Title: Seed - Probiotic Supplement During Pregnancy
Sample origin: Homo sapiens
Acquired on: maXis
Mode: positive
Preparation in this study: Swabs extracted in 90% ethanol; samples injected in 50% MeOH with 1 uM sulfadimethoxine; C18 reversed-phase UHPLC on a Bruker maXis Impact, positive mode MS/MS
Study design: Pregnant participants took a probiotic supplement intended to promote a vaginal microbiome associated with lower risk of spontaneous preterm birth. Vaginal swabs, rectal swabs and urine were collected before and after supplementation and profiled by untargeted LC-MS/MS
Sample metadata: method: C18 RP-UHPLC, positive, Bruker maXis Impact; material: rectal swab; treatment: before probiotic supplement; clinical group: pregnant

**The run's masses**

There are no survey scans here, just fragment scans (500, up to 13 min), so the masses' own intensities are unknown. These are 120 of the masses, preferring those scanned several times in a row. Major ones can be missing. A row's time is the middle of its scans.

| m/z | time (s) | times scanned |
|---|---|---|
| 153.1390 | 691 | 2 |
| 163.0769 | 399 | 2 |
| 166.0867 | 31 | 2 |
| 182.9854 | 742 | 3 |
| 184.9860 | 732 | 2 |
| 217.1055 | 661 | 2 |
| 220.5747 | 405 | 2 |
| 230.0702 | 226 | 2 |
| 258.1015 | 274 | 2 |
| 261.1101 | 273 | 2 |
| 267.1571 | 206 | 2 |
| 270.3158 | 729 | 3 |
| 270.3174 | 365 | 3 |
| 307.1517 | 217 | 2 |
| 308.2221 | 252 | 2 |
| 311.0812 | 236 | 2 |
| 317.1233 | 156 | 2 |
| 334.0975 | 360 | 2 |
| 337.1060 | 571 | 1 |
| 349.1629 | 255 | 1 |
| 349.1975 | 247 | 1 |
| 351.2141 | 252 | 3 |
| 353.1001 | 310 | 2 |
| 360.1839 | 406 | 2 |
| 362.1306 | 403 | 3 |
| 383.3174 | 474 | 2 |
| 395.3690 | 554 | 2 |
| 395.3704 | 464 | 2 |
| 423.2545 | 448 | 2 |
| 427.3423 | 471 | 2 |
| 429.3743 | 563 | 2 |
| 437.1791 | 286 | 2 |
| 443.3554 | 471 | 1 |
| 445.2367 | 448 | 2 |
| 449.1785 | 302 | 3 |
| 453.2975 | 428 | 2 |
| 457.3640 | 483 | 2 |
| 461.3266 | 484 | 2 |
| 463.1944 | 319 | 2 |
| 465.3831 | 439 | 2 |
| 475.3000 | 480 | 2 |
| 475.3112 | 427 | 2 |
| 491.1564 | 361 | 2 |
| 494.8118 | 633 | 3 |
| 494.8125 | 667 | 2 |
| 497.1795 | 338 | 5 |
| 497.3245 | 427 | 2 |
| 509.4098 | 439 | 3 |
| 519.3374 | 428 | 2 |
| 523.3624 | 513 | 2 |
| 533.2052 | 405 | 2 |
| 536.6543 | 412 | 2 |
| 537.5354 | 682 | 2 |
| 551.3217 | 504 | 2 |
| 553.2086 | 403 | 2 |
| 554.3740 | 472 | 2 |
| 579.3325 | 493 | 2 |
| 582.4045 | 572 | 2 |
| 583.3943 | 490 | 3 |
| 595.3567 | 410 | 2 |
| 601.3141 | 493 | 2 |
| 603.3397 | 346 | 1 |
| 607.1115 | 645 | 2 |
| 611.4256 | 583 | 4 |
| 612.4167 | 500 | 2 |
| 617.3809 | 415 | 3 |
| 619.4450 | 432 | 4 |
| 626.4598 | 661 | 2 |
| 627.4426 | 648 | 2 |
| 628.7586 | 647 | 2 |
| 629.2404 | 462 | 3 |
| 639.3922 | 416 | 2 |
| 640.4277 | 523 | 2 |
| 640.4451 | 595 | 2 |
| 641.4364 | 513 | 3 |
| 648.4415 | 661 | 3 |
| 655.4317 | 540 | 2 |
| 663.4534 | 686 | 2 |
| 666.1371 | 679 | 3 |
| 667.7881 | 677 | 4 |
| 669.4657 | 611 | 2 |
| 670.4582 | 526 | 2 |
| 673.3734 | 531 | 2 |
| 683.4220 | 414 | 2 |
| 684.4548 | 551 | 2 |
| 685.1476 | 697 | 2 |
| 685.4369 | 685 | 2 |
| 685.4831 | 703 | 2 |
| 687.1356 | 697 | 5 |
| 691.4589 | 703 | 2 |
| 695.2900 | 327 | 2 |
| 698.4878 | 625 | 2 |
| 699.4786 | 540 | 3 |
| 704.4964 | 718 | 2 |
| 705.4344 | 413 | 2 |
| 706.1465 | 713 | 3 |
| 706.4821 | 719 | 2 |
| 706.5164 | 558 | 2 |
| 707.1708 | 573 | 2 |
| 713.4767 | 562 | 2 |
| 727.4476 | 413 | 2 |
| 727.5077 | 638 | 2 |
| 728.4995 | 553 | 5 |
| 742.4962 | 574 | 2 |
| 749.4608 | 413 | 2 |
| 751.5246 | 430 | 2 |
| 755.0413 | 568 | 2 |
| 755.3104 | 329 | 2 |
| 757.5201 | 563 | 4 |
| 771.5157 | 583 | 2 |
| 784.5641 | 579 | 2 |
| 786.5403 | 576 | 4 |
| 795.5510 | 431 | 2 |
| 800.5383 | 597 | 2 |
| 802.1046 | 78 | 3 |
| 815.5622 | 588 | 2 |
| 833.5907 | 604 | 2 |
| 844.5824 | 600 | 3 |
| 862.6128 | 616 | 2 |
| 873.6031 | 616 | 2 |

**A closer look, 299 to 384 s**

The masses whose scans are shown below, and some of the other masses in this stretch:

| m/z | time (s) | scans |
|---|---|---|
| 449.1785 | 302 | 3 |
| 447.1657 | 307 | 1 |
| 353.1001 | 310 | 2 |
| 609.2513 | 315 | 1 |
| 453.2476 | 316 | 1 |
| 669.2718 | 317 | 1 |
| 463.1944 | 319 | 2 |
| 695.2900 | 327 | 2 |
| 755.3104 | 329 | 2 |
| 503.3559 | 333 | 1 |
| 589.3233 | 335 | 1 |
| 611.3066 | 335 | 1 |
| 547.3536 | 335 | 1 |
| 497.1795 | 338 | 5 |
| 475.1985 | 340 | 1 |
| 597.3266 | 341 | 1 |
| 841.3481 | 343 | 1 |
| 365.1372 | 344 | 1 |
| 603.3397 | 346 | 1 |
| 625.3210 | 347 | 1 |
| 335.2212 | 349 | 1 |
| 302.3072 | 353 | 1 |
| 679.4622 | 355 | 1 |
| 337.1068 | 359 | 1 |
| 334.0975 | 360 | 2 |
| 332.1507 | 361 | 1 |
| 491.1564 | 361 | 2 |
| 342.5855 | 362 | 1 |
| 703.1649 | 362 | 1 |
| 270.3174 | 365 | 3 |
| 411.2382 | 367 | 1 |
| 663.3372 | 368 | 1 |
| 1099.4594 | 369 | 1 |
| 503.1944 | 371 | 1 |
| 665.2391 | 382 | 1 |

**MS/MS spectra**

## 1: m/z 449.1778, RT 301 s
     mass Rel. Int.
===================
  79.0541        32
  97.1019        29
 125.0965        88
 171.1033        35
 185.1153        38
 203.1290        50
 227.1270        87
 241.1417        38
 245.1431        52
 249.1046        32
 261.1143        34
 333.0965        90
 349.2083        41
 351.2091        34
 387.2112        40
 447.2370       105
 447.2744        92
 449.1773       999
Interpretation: Best ion formula, uncertain: C21H30NaO9+. A better scan would help confirm this. Estimated probability 0.71.
Peaks: 79.0541 C6H7+ | 97.1019 C7H13+ | 125.0965 C8H13O+ | 171.1033 C9H15O3+ | 185.1153 C8H18NaO3+ | 203.1290 C10H19O4+ | 261.1143 C15H17O4+ | 333.0965 C15H18NaO7+ | 449.1773 precursor

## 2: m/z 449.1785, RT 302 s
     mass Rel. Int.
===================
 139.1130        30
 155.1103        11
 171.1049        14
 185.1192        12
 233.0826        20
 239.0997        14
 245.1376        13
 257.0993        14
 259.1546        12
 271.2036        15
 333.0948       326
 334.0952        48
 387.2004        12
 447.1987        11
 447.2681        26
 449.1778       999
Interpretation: Best ion formula, uncertain: C21H30NaO9+. A better scan would help confirm this. Estimated probability 0.71.
Peaks: 139.1130 C9H15O+ | 233.0826 C13H13O4+ | 333.0948 C15H18NaO7+ | 449.1778 precursor

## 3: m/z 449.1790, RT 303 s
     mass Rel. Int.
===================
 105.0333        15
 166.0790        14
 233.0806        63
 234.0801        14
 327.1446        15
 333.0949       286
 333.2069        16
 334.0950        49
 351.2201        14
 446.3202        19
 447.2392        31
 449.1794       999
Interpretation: Best ion formula, uncertain: C21H30NaO9+. A better scan would help confirm this. Estimated probability 0.69.
Peaks: 105.0333 C7H5O+ | 333.0949 C15H18NaO7+ | 449.1794 precursor

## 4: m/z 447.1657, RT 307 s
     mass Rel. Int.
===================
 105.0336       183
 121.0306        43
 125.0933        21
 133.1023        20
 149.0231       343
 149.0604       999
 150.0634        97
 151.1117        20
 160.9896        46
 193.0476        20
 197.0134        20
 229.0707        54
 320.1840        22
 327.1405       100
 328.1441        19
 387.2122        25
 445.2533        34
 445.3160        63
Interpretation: Best ion formula, uncertain: C23H27O9+. Estimated probability 0.90. Class: Benzene and substituted derivatives.
Possible structures for C23H26O9 [M+H]+ (probability): O=C(OCCOCCOCCOCCOC(=O)c1ccccc1C(=O)O)c1ccccc1 (in silico) 13% | O=C(OCCOCCOC(=O)c1ccccc1C(=O)OCCOCCO)c1ccccc1 (in silico) 6% | something else 81%
Peaks: 105.0336 C7H5O+ | 149.0231 C8H5O3+ | 149.0604 C9H9O2+ | 229.0707 C10H13O6+ | 327.1405 C16H23O7+

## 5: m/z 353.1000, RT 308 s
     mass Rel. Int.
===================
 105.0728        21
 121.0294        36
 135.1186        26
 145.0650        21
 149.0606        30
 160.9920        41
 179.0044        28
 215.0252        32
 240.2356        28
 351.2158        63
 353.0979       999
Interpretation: Best ion formula, uncertain: C18H18NaO6+. A better scan would help confirm this.

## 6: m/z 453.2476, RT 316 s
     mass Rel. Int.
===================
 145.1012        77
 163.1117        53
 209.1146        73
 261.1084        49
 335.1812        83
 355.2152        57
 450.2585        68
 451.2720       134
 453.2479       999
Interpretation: Best ion formula, uncertain: C23H34N4NaO4+. Another ion of the same compound would help confirm this. Estimated probability 0.73.
Peaks: 145.1012 C11H13+ | 163.1117 C11H15O+ | 209.1146 C10H18NaO3+ | 453.2479 precursor

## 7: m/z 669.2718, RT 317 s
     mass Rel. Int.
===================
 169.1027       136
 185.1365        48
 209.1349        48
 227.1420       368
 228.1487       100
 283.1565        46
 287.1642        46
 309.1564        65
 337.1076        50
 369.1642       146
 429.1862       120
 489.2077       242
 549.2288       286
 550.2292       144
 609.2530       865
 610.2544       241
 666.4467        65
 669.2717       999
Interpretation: Best ion formula, uncertain: C30H46NaO15+. A better scan would help confirm this. Estimated probability 0.73.
Peaks: 169.1027 C13H13+ | 209.1349 C16H17+ | 283.1565 C15H23O5+ | 309.1564 C13H25O8+ | 369.1642 C20H26NaO5+ | 429.1862 C22H30NaO7+ | 489.2077 C24H34NaO9+ | 609.2530 C28H42NaO13+ (C2H4O2 lost) | 669.2717 precursor

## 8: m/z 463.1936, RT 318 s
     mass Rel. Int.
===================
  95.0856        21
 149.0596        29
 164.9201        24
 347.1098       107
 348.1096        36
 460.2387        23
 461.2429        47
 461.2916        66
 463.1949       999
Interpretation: Ion formula C22H32NaO9+; adduct and structure open. A better scan would help confirm this.

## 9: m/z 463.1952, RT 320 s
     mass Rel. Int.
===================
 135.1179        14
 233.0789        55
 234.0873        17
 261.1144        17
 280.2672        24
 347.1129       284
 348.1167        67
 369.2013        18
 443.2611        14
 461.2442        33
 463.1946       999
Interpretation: Likely formula C22H32O9 ([M+Na]+, ion C22H32NaO9+). Estimated probability 0.87.
Peaks: 135.1179 C10H15+ | 261.1144 C15H17O4+ | 347.1129 C16H20NaO7+ | 463.1946 precursor

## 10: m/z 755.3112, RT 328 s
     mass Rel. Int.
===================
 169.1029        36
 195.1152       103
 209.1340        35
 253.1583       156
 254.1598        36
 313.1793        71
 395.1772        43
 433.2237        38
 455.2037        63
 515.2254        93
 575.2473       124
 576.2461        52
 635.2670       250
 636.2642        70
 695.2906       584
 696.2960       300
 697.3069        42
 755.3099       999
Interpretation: Best ion formula, uncertain: C34H52NaO17+. Estimated probability 0.67.
Peaks: 169.1029 C13H13+ | 209.1340 C16H17+ | 455.2037 C24H32NaO7+ | 515.2254 C26H36NaO9+ | 575.2473 C28H40NaO11+ | 695.2906 C32H48NaO15+ (C2H4O2 lost) | 755.3099 precursor

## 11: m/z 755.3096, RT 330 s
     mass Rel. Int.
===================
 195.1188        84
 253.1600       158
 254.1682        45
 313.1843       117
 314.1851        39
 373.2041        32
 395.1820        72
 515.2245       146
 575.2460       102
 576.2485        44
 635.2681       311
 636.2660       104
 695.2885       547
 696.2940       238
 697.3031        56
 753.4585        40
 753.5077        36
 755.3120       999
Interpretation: Best ion formula, uncertain: C34H52NaO17+. Estimated probability 0.67.
Peaks: 195.1188 C15H15+ | 253.1600 C18H21O+ | 313.1843 C13H29O8+ | 515.2245 C26H36NaO9+ | 575.2460 C28H40NaO11+ | 695.2885 C32H48NaO15+ (C2H4O2 lost) | 755.3120 precursor

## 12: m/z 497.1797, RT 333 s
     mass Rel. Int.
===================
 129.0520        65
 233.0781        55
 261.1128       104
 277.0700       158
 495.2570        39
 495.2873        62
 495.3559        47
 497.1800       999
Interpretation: Likely formula C25H30O9 ([M+Na]+, ion C25H30NaO9+). Estimated probability 0.86. Class: Benzene and substituted derivatives. A better scan would help confirm this.
Peaks: 129.0520 C4H10NaO3+ | 233.0781 C11H14NaO4+ | 497.1800 precursor

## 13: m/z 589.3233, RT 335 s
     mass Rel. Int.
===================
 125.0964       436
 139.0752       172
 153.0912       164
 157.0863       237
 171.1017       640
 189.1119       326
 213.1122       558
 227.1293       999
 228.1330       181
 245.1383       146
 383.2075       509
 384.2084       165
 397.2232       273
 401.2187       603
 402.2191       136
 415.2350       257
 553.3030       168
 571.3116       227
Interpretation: Best ion formula, uncertain: C29H49O12+.
Peaks: 125.0964 C8H13O+ | 139.0752 C8H11O2+ | 153.0912 C9H13O2+ | 157.0863 C8H13O3+ | 171.1017 C9H15O3+ | 189.1119 C9H17O4+ | 213.1122 C11H17O4+ | 227.1293 C12H19O4+ | 245.1383 C12H21O5+ | 383.2075 C20H31O7+ | 397.2232 C21H33O7+ | 401.2187 C20H33O8+ | 415.2350 C21H35O8+ | 553.3030 C29H45O10+ (2 H2O lost) | 571.3116 C29H47O11+ (H2O lost)

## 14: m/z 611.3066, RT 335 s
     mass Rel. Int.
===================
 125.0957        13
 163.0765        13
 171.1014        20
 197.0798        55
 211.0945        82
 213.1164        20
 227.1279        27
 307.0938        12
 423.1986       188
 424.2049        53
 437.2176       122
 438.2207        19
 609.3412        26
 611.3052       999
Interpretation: Best ion formula, uncertain: C29H48NaO12+.
Peaks: 163.0765 C10H11O2+ | 611.3052 precursor

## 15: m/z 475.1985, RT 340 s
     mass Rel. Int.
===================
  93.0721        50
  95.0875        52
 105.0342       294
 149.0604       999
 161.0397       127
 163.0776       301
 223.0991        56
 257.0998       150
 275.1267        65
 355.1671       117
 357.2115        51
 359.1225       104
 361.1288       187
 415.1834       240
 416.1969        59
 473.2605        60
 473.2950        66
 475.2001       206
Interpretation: Appears at about the same time as scan 12, and the two masses fit one molecule, C25H30O9, as [M+Na]+ there and [M+H]+ here. That would make the ion C25H31O9+.
Peaks: 95.0875 C7H11+ | 105.0342 C7H5O+ | 149.0604 C9H9O2+ | 163.0776 C10H11O2+ | 223.0991 C12H15O4+ | 257.0998 C12H17O6+ | 275.1267 C16H19O4+ | 361.1288 C19H21O7+ | 475.2001 precursor

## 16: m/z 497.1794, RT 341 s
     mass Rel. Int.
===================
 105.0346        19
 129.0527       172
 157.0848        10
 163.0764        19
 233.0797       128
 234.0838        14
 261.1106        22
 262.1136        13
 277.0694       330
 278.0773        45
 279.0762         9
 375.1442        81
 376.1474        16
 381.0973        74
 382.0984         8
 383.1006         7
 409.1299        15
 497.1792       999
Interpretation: Likely formula C25H30O9 ([M+Na]+, ion C25H30NaO9+). Estimated probability 0.90. Class: Benzene and substituted derivatives.
Peaks: 105.0346 C7H5O+ | 129.0527 C4H10NaO3+ | 163.0764 C10H11O2+ | 381.0973 C19H18NaO7+ | 497.1792 precursor

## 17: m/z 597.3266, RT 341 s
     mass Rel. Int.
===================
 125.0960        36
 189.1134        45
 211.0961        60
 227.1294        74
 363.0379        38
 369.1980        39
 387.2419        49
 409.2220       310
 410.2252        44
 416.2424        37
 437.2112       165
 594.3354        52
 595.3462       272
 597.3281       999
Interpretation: Best ion formula, uncertain: C29H50NaO11+.
Peaks: 125.0960 C8H13O+ | 189.1134 C9H17O4+ | 227.1294 C12H19O4+ | 387.2419 C20H35O7+ | 437.2112 C21H34NaO8+ | 597.3281 precursor

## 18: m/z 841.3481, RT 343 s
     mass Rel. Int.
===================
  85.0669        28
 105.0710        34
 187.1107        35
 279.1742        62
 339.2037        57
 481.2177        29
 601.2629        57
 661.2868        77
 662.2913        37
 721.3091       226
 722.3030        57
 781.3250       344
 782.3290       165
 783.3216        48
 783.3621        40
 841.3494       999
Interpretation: Losses from the precursor: C2H4O2 to 781.3250, C6H12O6 to 661.2868.

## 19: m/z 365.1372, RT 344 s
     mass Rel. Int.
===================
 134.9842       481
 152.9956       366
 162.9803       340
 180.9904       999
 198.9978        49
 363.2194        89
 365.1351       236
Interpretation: Ranked ion formulas (unconfirmed): C14H25N2O7S+ 0.11.

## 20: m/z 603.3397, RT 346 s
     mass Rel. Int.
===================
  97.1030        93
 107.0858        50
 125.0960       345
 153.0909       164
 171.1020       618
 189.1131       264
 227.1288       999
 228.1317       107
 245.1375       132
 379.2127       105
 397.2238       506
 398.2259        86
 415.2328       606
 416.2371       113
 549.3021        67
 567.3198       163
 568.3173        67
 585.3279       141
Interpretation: Best ion formula, uncertain: C30H51O12+.
Peaks: 97.1030 C7H13+ | 107.0858 C8H11+ | 125.0960 C8H13O+ | 153.0909 C9H13O2+ | 171.1020 C9H15O3+ | 189.1131 C9H17O4+ | 227.1288 C12H19O4+ | 245.1375 C12H21O5+ | 379.2127 C21H31O6+ | 397.2238 C21H33O7+ | 415.2328 C21H35O8+ | 549.3021 C30H45O9+ (3 H2O lost) | 567.3198 C30H47O10+ (2 H2O lost) | 585.3279 C30H49O11+ (H2O lost)

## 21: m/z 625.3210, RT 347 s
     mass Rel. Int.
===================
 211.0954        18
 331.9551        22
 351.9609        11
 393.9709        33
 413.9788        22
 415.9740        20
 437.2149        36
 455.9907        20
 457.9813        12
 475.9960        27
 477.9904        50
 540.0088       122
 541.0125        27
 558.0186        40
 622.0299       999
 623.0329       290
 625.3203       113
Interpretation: Best ion formula, uncertain: C30H50NaO12+. Another ion of the same compound would help confirm this. Some main peaks are unassigned, so the spectrum may be mixed.

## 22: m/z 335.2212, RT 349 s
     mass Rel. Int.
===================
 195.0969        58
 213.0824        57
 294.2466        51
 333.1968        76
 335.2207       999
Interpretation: Best ion formula, uncertain: C18H32NaO4+. A better scan would help confirm this.

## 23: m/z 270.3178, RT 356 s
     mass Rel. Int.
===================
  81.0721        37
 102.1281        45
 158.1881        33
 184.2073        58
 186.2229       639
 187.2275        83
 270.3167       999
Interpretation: Ion formula C18H40N+; adduct and structure open. Estimated probability 0.94. Class: Organonitrogen compounds. A better scan would help confirm this.
Peaks: 102.1281 C6H16N+ | 184.2073 C12H26N+ (C6H14 lost) | 186.2229 C12H28N+ (C6H12 lost) | 270.3167 precursor

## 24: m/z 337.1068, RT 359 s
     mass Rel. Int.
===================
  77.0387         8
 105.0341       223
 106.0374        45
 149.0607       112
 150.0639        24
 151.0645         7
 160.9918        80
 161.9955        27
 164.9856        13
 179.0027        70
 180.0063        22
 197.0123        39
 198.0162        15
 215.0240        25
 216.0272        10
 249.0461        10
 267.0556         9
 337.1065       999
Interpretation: [M+Na]+ of C18H18O5, probably Diethylene glycol dibenzoate, O=C(OCCOCCOC(=O)c1ccccc1)c1ccccc1. Estimated probability 0.87. Class: Benzene and substituted derivatives.
Possible structures for C18H18O5 [M+Na]+ (probability): Diethylene glycol dibenzoate, O=C(OCCOCCOC(=O)c1ccccc1)c1ccccc1 87% | something else 13%
Peaks: 105.0341 C7H5O+ benzoyl | 149.0607 C9H9O2+ | 337.1065 precursor

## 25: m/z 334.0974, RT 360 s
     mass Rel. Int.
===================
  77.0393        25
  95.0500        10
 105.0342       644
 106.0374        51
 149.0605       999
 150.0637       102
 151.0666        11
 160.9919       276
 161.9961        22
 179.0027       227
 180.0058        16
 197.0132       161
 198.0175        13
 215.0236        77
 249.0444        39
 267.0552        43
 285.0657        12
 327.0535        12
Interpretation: Unknown.

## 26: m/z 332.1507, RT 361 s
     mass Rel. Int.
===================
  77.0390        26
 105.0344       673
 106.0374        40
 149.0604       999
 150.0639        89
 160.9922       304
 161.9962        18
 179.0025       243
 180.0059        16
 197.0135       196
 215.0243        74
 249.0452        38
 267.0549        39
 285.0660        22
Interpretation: Appears at about the same time as scan 24, and together they fit one molecule, C18H18O5, as [M+Na]+ there and [M+NH4]+ here. [M+NH4]+ of C18H18O5, probably Diethylene glycol dibenzoate, O=C(OCCOCCOC(=O)c1ccccc1)c1ccccc1. Estimated probability 0.88. Class: Benzene and substituted derivatives.
Possible structures for C18H18O5 [M+NH4]+ (probability): Diethylene glycol dibenzoate, O=C(OCCOCCOC(=O)c1ccccc1)c1ccccc1 88% | something else 12%
Peaks: 105.0344 C7H5O+ benzoyl | 149.0604 C9H9O2+

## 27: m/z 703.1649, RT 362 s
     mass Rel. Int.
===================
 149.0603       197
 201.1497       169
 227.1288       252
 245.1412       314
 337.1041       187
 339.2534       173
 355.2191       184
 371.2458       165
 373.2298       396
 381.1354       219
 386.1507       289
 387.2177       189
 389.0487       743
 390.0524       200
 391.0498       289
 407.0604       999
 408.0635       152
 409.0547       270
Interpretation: Ranked ion formulas (unconfirmed): C29H36O18P+ 0.14.

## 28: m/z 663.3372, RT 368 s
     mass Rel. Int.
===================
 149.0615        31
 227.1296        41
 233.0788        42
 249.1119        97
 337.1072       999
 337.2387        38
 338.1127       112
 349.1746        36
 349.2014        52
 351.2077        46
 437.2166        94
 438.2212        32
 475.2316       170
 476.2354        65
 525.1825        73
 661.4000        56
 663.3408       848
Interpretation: Ranked ion formulas (unconfirmed): C33H52NaO12+ 0.13.

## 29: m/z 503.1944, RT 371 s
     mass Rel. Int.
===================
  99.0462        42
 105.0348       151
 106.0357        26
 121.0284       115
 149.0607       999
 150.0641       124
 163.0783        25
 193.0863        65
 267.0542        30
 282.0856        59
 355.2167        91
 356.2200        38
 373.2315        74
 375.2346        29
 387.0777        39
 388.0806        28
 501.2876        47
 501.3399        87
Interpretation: Likely formula C26H30O10 ([M+H]+, ion C26H31O10+). A better scan would help confirm this. Estimated probability 0.91.
Possible structures for C26H30O10 [M+H]+ (probability): O=C(CCC(=O)OCCOCCOC(=O)c1ccccc1)OCCOCCOC(=O)c1ccccc1 (in silico) 20% | something else 80%
Peaks: 105.0348 C7H5O+ | 121.0284 C7H5O2+ | 149.0607 C9H9O2+ | 193.0863 C11H13O3+

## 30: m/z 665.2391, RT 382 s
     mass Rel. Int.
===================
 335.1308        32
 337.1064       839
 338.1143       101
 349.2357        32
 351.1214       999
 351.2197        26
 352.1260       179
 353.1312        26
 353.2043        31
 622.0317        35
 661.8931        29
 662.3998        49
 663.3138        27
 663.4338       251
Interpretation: Ranked ion formulas (unconfirmed): C39H37O10+ 0.24.

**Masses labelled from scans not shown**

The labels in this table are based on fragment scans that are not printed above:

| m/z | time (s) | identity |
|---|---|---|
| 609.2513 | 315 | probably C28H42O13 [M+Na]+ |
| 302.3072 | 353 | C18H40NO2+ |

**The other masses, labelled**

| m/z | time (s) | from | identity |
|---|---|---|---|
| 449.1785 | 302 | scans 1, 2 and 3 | tentatively C21H30NaO9+ |
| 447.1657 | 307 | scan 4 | tentatively C23H27O9+ |
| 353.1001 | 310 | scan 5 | tentatively C18H18NaO6+ |
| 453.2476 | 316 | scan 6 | tentatively C23H34N4NaO4+ |
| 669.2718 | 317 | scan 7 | tentatively C30H46NaO15+ |
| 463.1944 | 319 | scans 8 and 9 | probably C22H32O9 [M+Na]+ |
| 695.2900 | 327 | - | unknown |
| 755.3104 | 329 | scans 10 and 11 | tentatively C34H52NaO17+ |
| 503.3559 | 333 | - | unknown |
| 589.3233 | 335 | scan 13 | tentatively C29H49O12+ |
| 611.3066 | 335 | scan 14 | tentatively C29H48NaO12+ |
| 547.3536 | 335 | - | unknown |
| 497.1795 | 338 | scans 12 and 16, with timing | probably [M+Na]+ of the molecule that gives 475.1985 (C25H30O9) |
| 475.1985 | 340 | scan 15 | probably C25H30O9 [M+H]+ |
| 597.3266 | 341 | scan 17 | tentatively C29H50NaO11+ |
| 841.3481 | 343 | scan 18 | unknown |
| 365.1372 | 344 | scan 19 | unknown |
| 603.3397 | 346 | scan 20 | tentatively C30H51O12+ |
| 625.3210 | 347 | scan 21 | tentatively C30H50NaO12+ (the spectrum may be mixed) |
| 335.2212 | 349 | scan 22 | tentatively C18H32NaO4+ |
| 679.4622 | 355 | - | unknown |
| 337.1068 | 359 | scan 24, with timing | probably [M+Na]+ of the molecule that gives 332.1507 (likely Diethylene glycol dibenzoate), usually a lab contaminant |
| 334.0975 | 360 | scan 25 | unknown |
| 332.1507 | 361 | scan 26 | likely Diethylene glycol dibenzoate, C18H18O5 [M+NH4]+, usually a lab contaminant |
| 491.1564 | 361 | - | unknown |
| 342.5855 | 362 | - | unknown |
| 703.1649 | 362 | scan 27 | unknown |
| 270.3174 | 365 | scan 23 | probably C18H40N+ |
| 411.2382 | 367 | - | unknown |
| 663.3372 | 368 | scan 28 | unknown |
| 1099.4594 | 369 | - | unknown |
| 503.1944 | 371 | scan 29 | probably C26H30O10 [M+H]+ |
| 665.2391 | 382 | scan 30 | unknown |

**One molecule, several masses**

- At 340 s, 2 masses probably come from one molecule, C25H30O9: 475.1985 [M+H]+ and 497.1795 [M+Na]+.
- At 361 s, 2 masses probably come from one molecule, likely Diethylene glycol dibenzoate (C18H18O5), usually a lab contaminant: 332.1507 [M+NH4]+ and 337.1068 [M+Na]+.